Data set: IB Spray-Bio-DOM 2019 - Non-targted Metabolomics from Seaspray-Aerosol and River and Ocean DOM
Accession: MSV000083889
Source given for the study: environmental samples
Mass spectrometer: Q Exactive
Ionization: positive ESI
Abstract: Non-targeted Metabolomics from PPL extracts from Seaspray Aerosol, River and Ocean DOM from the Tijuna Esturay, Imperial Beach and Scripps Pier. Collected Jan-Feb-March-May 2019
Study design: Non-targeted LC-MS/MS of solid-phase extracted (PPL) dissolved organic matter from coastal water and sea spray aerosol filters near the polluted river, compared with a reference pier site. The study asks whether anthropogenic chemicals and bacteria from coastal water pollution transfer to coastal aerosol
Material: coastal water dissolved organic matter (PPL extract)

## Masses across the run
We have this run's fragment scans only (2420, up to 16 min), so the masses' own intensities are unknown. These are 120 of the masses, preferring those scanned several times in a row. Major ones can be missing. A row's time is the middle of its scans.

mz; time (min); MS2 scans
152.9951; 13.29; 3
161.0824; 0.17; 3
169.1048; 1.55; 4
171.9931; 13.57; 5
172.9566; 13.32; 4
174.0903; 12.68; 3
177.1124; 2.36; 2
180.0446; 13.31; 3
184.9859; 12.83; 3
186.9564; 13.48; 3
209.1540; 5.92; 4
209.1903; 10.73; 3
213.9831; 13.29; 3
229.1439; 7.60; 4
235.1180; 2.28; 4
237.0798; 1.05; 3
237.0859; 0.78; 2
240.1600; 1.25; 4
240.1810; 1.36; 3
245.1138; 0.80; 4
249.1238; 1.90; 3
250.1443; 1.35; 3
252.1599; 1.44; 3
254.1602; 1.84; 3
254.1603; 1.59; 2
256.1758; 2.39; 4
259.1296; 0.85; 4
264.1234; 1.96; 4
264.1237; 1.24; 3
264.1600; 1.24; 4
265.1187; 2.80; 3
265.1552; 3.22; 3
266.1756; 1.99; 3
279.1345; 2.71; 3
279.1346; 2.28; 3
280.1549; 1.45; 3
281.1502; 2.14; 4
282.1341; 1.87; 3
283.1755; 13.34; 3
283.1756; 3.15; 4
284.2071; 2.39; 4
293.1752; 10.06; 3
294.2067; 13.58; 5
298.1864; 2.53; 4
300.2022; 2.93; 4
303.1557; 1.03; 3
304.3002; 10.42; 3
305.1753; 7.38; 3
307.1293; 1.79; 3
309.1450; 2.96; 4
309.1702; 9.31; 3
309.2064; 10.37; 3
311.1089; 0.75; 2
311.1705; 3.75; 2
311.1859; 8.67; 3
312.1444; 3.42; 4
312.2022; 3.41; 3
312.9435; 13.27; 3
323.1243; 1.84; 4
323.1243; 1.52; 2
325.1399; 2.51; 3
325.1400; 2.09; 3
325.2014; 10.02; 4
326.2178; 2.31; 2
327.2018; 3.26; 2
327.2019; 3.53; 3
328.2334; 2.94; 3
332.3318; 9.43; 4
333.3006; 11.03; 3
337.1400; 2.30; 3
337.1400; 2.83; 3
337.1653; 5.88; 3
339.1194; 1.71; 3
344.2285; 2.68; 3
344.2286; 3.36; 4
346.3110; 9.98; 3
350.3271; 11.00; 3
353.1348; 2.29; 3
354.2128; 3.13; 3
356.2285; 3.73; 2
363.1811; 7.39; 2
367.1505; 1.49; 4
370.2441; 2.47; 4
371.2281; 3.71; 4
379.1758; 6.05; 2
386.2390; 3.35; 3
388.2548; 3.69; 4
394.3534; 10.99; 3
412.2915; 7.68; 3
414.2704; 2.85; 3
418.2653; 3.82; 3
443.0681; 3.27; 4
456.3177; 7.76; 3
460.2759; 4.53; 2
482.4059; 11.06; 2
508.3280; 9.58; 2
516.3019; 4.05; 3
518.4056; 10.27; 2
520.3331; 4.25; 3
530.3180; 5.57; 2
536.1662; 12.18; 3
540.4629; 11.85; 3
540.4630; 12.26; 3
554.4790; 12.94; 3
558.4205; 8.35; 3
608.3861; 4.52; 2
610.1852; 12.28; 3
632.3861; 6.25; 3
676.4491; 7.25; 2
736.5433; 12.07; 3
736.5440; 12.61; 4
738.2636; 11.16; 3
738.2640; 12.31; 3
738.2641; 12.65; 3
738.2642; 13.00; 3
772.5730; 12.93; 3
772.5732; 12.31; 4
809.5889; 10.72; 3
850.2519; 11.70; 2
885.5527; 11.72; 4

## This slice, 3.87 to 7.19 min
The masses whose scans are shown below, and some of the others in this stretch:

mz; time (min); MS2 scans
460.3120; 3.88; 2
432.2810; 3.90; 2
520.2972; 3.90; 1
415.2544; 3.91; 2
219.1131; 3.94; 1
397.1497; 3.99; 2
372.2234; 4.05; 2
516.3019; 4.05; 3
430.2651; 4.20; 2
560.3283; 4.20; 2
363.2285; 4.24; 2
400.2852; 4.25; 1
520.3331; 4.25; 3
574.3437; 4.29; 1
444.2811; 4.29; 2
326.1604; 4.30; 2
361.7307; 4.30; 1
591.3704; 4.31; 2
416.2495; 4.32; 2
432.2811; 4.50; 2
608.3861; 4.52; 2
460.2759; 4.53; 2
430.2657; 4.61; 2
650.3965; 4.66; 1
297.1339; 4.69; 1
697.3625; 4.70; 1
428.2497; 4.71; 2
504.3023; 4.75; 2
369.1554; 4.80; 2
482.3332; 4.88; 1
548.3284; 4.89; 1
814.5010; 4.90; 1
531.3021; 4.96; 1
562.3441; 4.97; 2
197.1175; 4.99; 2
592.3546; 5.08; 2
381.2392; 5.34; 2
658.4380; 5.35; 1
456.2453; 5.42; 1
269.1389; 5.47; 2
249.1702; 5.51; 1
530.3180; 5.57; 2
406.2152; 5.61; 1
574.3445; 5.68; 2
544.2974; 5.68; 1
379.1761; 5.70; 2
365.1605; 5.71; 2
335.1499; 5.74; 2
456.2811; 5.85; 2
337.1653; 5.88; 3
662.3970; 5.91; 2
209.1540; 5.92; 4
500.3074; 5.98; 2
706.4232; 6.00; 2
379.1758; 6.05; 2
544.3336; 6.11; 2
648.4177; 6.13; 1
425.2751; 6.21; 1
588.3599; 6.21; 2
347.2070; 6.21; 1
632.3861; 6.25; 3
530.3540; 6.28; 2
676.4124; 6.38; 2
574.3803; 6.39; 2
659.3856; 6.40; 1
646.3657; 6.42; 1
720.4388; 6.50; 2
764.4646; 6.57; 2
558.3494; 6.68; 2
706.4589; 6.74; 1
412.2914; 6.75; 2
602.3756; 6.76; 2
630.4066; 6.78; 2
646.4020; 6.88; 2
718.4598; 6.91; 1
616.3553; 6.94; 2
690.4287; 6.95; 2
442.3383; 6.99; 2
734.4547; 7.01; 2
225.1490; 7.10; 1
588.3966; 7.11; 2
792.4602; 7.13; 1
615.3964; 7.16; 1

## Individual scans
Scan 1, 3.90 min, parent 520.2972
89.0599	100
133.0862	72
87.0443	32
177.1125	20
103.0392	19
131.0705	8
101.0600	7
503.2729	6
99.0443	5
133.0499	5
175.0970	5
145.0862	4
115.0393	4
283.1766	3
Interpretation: C21H46NO13+; most likely C21H42O13 as [M+NH4]+. No structure assigned. Class: Organooxygen compounds.

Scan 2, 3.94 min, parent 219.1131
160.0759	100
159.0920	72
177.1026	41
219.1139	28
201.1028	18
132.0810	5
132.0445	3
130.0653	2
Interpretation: C12H15N2O2+; most likely C12H14N2O2 as [M+H]+. No structure assigned. Class: Indoles and derivatives.
Structure candidates for C12H14N2O2 [M+H]+, most likely first:
- N-Acetylserotonin, CC(=O)NCCc1c[nH]c2ccc(O)cc12 0.11
- 3a-acetoxyl-1,2,3,3a,8,8a-hexahydropyrrolo-[2,3-b]indol, CC(=O)OC12CCNC1Nc1ccccc12 0.03
- other 0.86

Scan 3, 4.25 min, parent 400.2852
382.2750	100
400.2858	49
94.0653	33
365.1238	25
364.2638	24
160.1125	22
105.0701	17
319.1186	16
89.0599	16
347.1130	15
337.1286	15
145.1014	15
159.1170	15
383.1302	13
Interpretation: C25H38NO3+; most likely C25H37NO3 as [M+H]+. No structure assigned.

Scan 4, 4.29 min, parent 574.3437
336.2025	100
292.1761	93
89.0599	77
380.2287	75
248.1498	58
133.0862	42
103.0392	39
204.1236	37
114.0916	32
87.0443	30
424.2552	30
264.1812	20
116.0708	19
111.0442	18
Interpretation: C25H52NO13+; most likely C25H51NO13 as [M+H]+. No structure assigned.

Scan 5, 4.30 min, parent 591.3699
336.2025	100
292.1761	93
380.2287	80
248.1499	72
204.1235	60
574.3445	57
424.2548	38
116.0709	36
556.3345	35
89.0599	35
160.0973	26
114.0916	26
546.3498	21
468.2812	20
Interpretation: Elutes with scan 4, and the two masses fit one molecule, C25H51NO13, as [M+H]+ there and [M+NH4]+ here. So this ion is probably C25H55N2O13+.

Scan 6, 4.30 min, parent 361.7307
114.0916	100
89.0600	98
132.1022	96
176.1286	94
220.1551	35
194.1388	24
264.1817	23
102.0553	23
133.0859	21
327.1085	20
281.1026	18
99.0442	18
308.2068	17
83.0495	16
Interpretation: Small ions: 133.0859 C6H13O3+, 132.1022 C6H14NO2+, 114.0916 C6H12NO+, 102.0553 C4H8NO2+, 89.0600 C4H9O2+.

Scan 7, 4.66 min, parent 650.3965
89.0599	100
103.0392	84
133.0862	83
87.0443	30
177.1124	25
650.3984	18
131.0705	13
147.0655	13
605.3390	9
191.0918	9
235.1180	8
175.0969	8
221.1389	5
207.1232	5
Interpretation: C28H60NO15+; most likely C28H56O15 as [M+NH4]+. No structure assigned. Class: Carboxylic acids and derivatives.
Structure candidates for C28H56O15 [M+NH4]+, most likely first:
- CCOC(=O)COCCOCCOCCOCCOCCOCCOCCOCCOCCOCCOCCOCCO (in silico) 0.06
- COC(=O)CCOCCOCCOCCOCCOCCOCCOCCOCCOCCOCCOCCOCCO 0.04
- other 0.90

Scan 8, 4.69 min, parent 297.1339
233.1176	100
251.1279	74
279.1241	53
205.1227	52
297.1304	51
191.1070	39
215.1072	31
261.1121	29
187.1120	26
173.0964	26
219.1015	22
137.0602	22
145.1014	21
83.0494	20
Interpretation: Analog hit: artemisinin | CC1CCC2C(C)C(=O)OC3OC4(C)CCC1C32OO4 | [M+H-H2O]+ | delta +31.9898 | +O2. (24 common, 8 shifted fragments) Ion formula C15H21O6+. Treat the relationship as a lead only.

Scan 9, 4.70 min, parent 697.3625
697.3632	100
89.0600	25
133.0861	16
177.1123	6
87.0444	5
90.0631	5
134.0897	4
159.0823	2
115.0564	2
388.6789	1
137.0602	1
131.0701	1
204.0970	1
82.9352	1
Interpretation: C30H58NaO16+; most likely C30H58O16 as [M+Na]+. No structure assigned. Another ion of the same compound would help confirm this.

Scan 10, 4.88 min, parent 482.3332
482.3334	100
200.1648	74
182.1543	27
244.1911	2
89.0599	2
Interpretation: The ion is C23H48NO9+.

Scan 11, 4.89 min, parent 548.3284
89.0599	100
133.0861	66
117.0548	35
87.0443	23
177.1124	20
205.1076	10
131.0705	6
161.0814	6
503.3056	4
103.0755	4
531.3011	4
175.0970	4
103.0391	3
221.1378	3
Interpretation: C23H50NO13+; most likely C23H46O13 as [M+NH4]+. No structure assigned. Class: Carboxylic acids and derivatives.
Structure candidates for C23H46O13 [M+NH4]+, most likely first:
- O=C(O)CCOCCOCCOCCOCCOCCOCCOCCOCCOCCOCCO 0.20
- COC(=O)COCCOCCOCCOCCOCCOCCOCCOCCOCCOCCO 0.12
- O=COCCOCCOCCOCCOCCOCCOCCOCCOCCOCCOCCO (in silico) 0.11
- other 0.57

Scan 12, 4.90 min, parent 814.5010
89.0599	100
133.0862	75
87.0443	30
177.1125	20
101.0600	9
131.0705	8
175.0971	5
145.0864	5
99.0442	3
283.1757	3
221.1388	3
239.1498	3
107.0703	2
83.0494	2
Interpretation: C35H76NO19+; most likely C35H72O19 as [M+NH4]+. No structure assigned.
Structure candidates for C35H72O19 [M+NH4]+, most likely first:
- OCCOCCOCCOCCOCCOCCOCCOCCOCCOCCOCCOCCOCCOCCOCCOCCOCC(O)CO (in silico) 0.08
- OCCOCCOCCOCCOCC(COCCOCCOCCO)(COCCOCCOCCOCCO)COCCOCCOCCOCCO 0.05
- other 0.87

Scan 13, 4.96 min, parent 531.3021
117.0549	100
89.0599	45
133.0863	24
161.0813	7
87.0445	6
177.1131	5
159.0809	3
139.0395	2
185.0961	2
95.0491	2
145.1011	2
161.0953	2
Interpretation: Appears at about the same time as scan 11, and the two masses fit one molecule, C23H46O13, as [M+NH4]+ there and [M+H]+ here. [M+H]+ of C23H46O13; best candidate, uncertain: COC(=O)COCCOCCOCCOCCOCCOCCOCCOCCOCCOCCO. Class: Carboxylic acids and derivatives.
Structure candidates for C23H46O13 [M+H]+, most likely first:
- COC(=O)COCCOCCOCCOCCOCCOCCOCCOCCOCCOCCO 0.66
- O=C(O)CCOCCOCCOCCOCCOCCOCCOCCOCCOCCOCCO 0.03
- other 0.31

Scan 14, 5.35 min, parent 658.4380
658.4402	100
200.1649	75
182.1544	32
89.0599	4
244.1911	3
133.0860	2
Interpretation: Level 4: C31H64NO13+.

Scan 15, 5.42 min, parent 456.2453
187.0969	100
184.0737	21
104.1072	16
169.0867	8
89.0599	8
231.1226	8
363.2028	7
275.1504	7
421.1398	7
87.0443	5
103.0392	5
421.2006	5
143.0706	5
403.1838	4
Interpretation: Small ions: 169.0867 C9H13O3+, 104.1072 C5H14NO+, 89.0599 C4H9O2+, 87.0443 C4H7O2+. Candidate ion formulas, none certain: C19H38NO11+, score 0.49.

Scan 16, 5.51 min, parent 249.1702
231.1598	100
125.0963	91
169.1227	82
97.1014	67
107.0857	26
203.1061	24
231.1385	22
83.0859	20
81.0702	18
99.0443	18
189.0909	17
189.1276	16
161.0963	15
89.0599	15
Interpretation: C12H25O5+; most likely C12H24O5 as [M+H]+. No structure assigned.
Structure candidates for C12H24O5 [M+H]+, most likely first:
- O=C(CCCCCCCO)OCCOCCO (in silico) 0.16
- other 0.84

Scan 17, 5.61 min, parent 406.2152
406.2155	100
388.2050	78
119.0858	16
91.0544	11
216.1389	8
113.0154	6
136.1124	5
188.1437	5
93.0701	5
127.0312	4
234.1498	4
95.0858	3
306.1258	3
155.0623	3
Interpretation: C23H33ClNO3+; most likely C23H32ClNO3 as [M+H]+. No structure assigned.
Structure candidates for C23H32ClNO3 [M+H]+, most likely first:
- halichlorine, CC1C=CC(O)C=C(Cl)CCOC(=O)C2=CCC3CCCC4(CCCC14)N3C2 0.19
- other 0.81

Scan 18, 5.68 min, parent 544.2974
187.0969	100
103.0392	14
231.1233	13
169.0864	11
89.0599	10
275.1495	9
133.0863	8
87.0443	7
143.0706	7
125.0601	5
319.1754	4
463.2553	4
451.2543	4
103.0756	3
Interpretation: C23H46NO13+; most likely C23H42O13 as [M+NH4]+. No structure assigned. Class: Carboxylic acids and derivatives.

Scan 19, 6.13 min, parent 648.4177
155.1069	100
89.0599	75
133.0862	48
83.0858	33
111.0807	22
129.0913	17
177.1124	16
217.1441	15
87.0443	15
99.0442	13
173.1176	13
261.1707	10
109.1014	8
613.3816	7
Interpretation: C29H62NO14+; most likely C29H58O14 as [M+NH4]+. No structure assigned.

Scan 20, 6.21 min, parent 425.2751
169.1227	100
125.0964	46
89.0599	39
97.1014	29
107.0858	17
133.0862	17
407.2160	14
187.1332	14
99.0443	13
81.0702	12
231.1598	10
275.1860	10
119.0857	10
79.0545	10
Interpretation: C20H41O9+; most likely C20H40O9 as [M+H]+. No structure assigned. Class: Fatty Acyls.

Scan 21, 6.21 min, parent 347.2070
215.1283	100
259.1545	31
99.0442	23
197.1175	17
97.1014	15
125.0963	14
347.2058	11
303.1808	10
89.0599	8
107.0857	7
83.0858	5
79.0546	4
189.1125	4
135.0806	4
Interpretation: The ion is C17H31O7+.

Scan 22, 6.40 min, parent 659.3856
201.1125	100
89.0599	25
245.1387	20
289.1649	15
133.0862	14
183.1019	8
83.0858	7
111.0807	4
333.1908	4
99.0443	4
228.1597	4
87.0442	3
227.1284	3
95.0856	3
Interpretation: The ion is C30H59O15+.

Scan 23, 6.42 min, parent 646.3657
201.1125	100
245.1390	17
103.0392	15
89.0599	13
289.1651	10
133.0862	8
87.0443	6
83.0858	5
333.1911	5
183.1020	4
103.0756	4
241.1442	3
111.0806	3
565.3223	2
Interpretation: C28H56NO15+; most likely C28H52O15 as [M+NH4]+. No structure assigned. Class: Carboxylic acids and derivatives.
Structure candidates for C28H52O15 [M+NH4]+, most likely first:
- O=C(O)CCCCCCC(=O)OCCOCCOCCOCCOCCOCCOCCOCCOCCOCC(=O)O (in silico) 0.17
- other 0.83

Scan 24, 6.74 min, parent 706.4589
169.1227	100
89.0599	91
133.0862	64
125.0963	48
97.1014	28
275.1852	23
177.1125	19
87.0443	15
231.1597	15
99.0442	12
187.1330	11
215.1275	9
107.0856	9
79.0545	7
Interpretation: C32H68NO15+; most likely C32H64O15 as [M+NH4]+. No structure assigned.

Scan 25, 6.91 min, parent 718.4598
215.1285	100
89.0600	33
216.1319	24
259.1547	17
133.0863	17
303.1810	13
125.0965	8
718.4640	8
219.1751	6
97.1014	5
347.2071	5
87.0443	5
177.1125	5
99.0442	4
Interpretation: C33H68NO15+; most likely C33H64O15 as [M+NH4]+. No structure assigned.

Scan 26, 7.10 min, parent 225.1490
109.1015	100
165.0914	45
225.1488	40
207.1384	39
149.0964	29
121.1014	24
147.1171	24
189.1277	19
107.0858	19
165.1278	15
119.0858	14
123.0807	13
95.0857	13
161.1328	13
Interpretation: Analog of 7-methylidene-10-oxo-4-propan-2-ylundec-5-enoic acid (C=C(C=CC(CCC(=O)O)C(C)C)CCC(C)=O); mass difference -28.0313, -C2H4. (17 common, 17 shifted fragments) Formula C13H20O3, [M+H]+. The formula is firmer than the structure.

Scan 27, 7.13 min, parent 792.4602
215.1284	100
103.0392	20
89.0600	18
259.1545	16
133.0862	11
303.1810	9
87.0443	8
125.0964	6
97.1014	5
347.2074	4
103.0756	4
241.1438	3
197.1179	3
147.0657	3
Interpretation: C35H70NO18+; most likely C35H66O18 as [M+NH4]+. No structure assigned. Class: Carboxylic acids and derivatives.
Structure candidates for C35H66O18 [M+NH4]+, most likely first:
- O=C(O)CCCCCCCC(=O)OCCOCCOCCOCCOCCOCCOCCOCCOCCOCCOCCOCCOCC(=O)O (in silico) 0.15
- other 0.85

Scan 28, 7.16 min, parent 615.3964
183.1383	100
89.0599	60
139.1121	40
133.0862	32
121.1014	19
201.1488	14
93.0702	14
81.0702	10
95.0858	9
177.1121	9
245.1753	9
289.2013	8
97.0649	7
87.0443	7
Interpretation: The ion is C29H59O13+.

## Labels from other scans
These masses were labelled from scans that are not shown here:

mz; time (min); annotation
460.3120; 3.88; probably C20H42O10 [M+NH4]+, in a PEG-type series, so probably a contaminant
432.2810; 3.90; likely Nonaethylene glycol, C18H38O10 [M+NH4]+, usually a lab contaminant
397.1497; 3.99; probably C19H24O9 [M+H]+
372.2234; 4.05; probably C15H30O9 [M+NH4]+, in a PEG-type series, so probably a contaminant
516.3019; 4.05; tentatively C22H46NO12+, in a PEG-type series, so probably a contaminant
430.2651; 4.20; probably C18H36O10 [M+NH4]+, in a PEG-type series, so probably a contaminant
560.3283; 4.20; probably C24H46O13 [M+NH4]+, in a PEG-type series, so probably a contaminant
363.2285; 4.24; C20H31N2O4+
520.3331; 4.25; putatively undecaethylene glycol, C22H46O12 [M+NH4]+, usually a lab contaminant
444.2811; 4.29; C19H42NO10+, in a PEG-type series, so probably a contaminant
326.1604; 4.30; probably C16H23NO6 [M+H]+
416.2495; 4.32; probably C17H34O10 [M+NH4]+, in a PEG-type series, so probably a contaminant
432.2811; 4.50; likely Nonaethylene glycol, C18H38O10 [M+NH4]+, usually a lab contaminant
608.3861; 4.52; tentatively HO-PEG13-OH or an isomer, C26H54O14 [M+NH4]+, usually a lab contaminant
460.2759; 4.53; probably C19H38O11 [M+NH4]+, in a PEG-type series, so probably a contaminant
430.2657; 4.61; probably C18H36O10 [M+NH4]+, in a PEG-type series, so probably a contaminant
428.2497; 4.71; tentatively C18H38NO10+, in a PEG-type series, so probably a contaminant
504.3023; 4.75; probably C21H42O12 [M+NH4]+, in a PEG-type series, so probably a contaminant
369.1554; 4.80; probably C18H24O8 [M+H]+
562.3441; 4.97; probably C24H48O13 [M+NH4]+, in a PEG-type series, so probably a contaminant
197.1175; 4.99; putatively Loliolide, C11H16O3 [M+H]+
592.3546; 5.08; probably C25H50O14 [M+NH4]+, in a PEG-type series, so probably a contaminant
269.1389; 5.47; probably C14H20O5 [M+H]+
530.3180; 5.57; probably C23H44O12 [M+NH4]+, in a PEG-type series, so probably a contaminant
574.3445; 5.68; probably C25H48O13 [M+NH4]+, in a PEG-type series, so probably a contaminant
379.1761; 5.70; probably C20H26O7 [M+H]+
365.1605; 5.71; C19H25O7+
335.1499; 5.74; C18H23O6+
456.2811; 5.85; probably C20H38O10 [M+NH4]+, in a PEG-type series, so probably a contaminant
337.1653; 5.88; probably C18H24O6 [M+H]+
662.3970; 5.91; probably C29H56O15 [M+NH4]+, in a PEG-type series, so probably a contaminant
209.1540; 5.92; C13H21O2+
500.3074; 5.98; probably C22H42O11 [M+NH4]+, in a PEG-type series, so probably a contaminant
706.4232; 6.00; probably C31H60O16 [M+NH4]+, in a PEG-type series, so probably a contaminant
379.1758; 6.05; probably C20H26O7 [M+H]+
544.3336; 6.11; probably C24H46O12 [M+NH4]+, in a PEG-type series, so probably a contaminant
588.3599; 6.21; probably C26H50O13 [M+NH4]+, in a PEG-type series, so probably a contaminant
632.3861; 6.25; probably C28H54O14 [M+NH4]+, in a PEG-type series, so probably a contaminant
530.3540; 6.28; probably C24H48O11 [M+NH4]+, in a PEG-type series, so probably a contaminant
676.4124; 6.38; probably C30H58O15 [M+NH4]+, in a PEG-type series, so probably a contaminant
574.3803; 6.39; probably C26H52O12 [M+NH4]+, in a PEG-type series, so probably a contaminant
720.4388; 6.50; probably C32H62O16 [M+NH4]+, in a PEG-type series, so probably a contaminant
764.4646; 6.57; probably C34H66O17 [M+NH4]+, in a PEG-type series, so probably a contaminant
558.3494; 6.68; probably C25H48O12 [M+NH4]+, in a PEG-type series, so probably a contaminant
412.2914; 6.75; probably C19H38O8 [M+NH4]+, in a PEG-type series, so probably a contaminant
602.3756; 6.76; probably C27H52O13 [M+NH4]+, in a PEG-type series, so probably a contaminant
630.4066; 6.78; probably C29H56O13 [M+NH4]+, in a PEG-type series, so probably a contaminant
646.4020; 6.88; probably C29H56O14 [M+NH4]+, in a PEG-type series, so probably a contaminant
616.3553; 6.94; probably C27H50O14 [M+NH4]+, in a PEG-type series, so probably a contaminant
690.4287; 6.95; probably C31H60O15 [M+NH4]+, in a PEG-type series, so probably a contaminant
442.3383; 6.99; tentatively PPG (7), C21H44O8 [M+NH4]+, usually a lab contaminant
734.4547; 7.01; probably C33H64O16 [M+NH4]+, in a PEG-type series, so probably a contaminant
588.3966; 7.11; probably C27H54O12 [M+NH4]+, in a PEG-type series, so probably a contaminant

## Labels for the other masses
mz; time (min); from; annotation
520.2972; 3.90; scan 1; probably C21H42O13 [M+NH4]+
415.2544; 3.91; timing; probably [M+H]+ of the molecule that gives 432.2810 (likely Nonaethylene glycol), usually a lab contaminant
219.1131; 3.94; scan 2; probably C12H14N2O2 [M+H]+
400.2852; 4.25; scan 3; probably C25H37NO3 [M+H]+
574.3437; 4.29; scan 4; probably C25H51NO13 [M+H]+, in a PEG-type series, so probably a contaminant
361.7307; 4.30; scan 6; unassigned
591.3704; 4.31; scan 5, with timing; probably [M+NH4]+ of the molecule that gives 574.3437 (C25H51NO13), in a PEG-type series, so probably a contaminant
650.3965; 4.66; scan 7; probably C28H56O15 [M+NH4]+, in a PEG-type series, so probably a contaminant
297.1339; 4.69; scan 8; C15H21O6+
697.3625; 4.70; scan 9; probably C30H58O16 [M+Na]+
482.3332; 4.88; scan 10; C23H48NO9+
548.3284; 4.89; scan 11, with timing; probably [M+NH4]+ of the molecule that gives 531.3021 (tentatively COC(=O)COCCOCCOCCOCCOCCOCCOCCOCCOCCOCCO), usually a lab contaminant
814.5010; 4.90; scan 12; probably C35H72O19 [M+NH4]+, in a PEG-type series, so probably a contaminant
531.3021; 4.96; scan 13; tentatively COC(=O)COCCOCCOCCOCCOCCOCCOCCOCCOCCOCCO, C23H46O13 [M+H]+, usually a lab contaminant
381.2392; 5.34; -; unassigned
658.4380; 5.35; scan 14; C31H64NO13+
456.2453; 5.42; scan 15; unassigned
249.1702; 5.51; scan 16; probably C12H24O5 [M+H]+, in a PEG-type series, so probably a contaminant
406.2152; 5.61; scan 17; probably C23H32ClNO3 [M+H]+
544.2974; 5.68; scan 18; probably C23H42O13 [M+NH4]+
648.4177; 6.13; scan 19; probably C29H58O14 [M+NH4]+, in a PEG-type series, so probably a contaminant
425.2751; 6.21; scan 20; probably C20H40O9 [M+H]+, in a PEG-type series, so probably a contaminant
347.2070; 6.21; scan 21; C17H31O7+
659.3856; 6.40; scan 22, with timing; probably [M+H]+ of the molecule that gives 676.4124 (C30H58O15), in a PEG-type series, so probably a contaminant
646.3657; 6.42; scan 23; probably C28H52O15 [M+NH4]+
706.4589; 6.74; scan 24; probably C32H64O15 [M+NH4]+, in a PEG-type series, so probably a contaminant
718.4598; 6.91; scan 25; probably C33H64O15 [M+NH4]+, in a PEG-type series, so probably a contaminant
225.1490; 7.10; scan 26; probably C13H20O3 [M+H]+
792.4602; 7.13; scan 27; probably C35H66O18 [M+NH4]+, in a PEG-type series, so probably a contaminant
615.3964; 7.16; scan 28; C29H59O13+, in a PEG-type series, so probably a contaminant

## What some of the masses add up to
- At 3.90 min, 2 masses probably come from one molecule, likely Nonaethylene glycol (C18H38O10), usually a lab contaminant: 432.2810 [M+NH4]+ and 415.2544 [M+H]+.
- At 4.29 min, 2 masses probably come from one molecule, C25H51NO13, in a PEG-type series, so probably a contaminant: 574.3437 [M+H]+ and 591.3704 [M+NH4]+.
- At 4.96 min, 2 masses probably come from one molecule, tentatively COC(=O)COCCOCCOCCOCCOCCOCCOCCOCCOCCOCCO (C23H46O13), usually a lab contaminant: 531.3021 [M+H]+ and 548.3284 [M+NH4]+.
- At 6.38 min, 2 masses probably come from one molecule, C30H58O15, in a PEG-type series, so probably a contaminant: 676.4124 [M+NH4]+ and 659.3856 [M+H]+.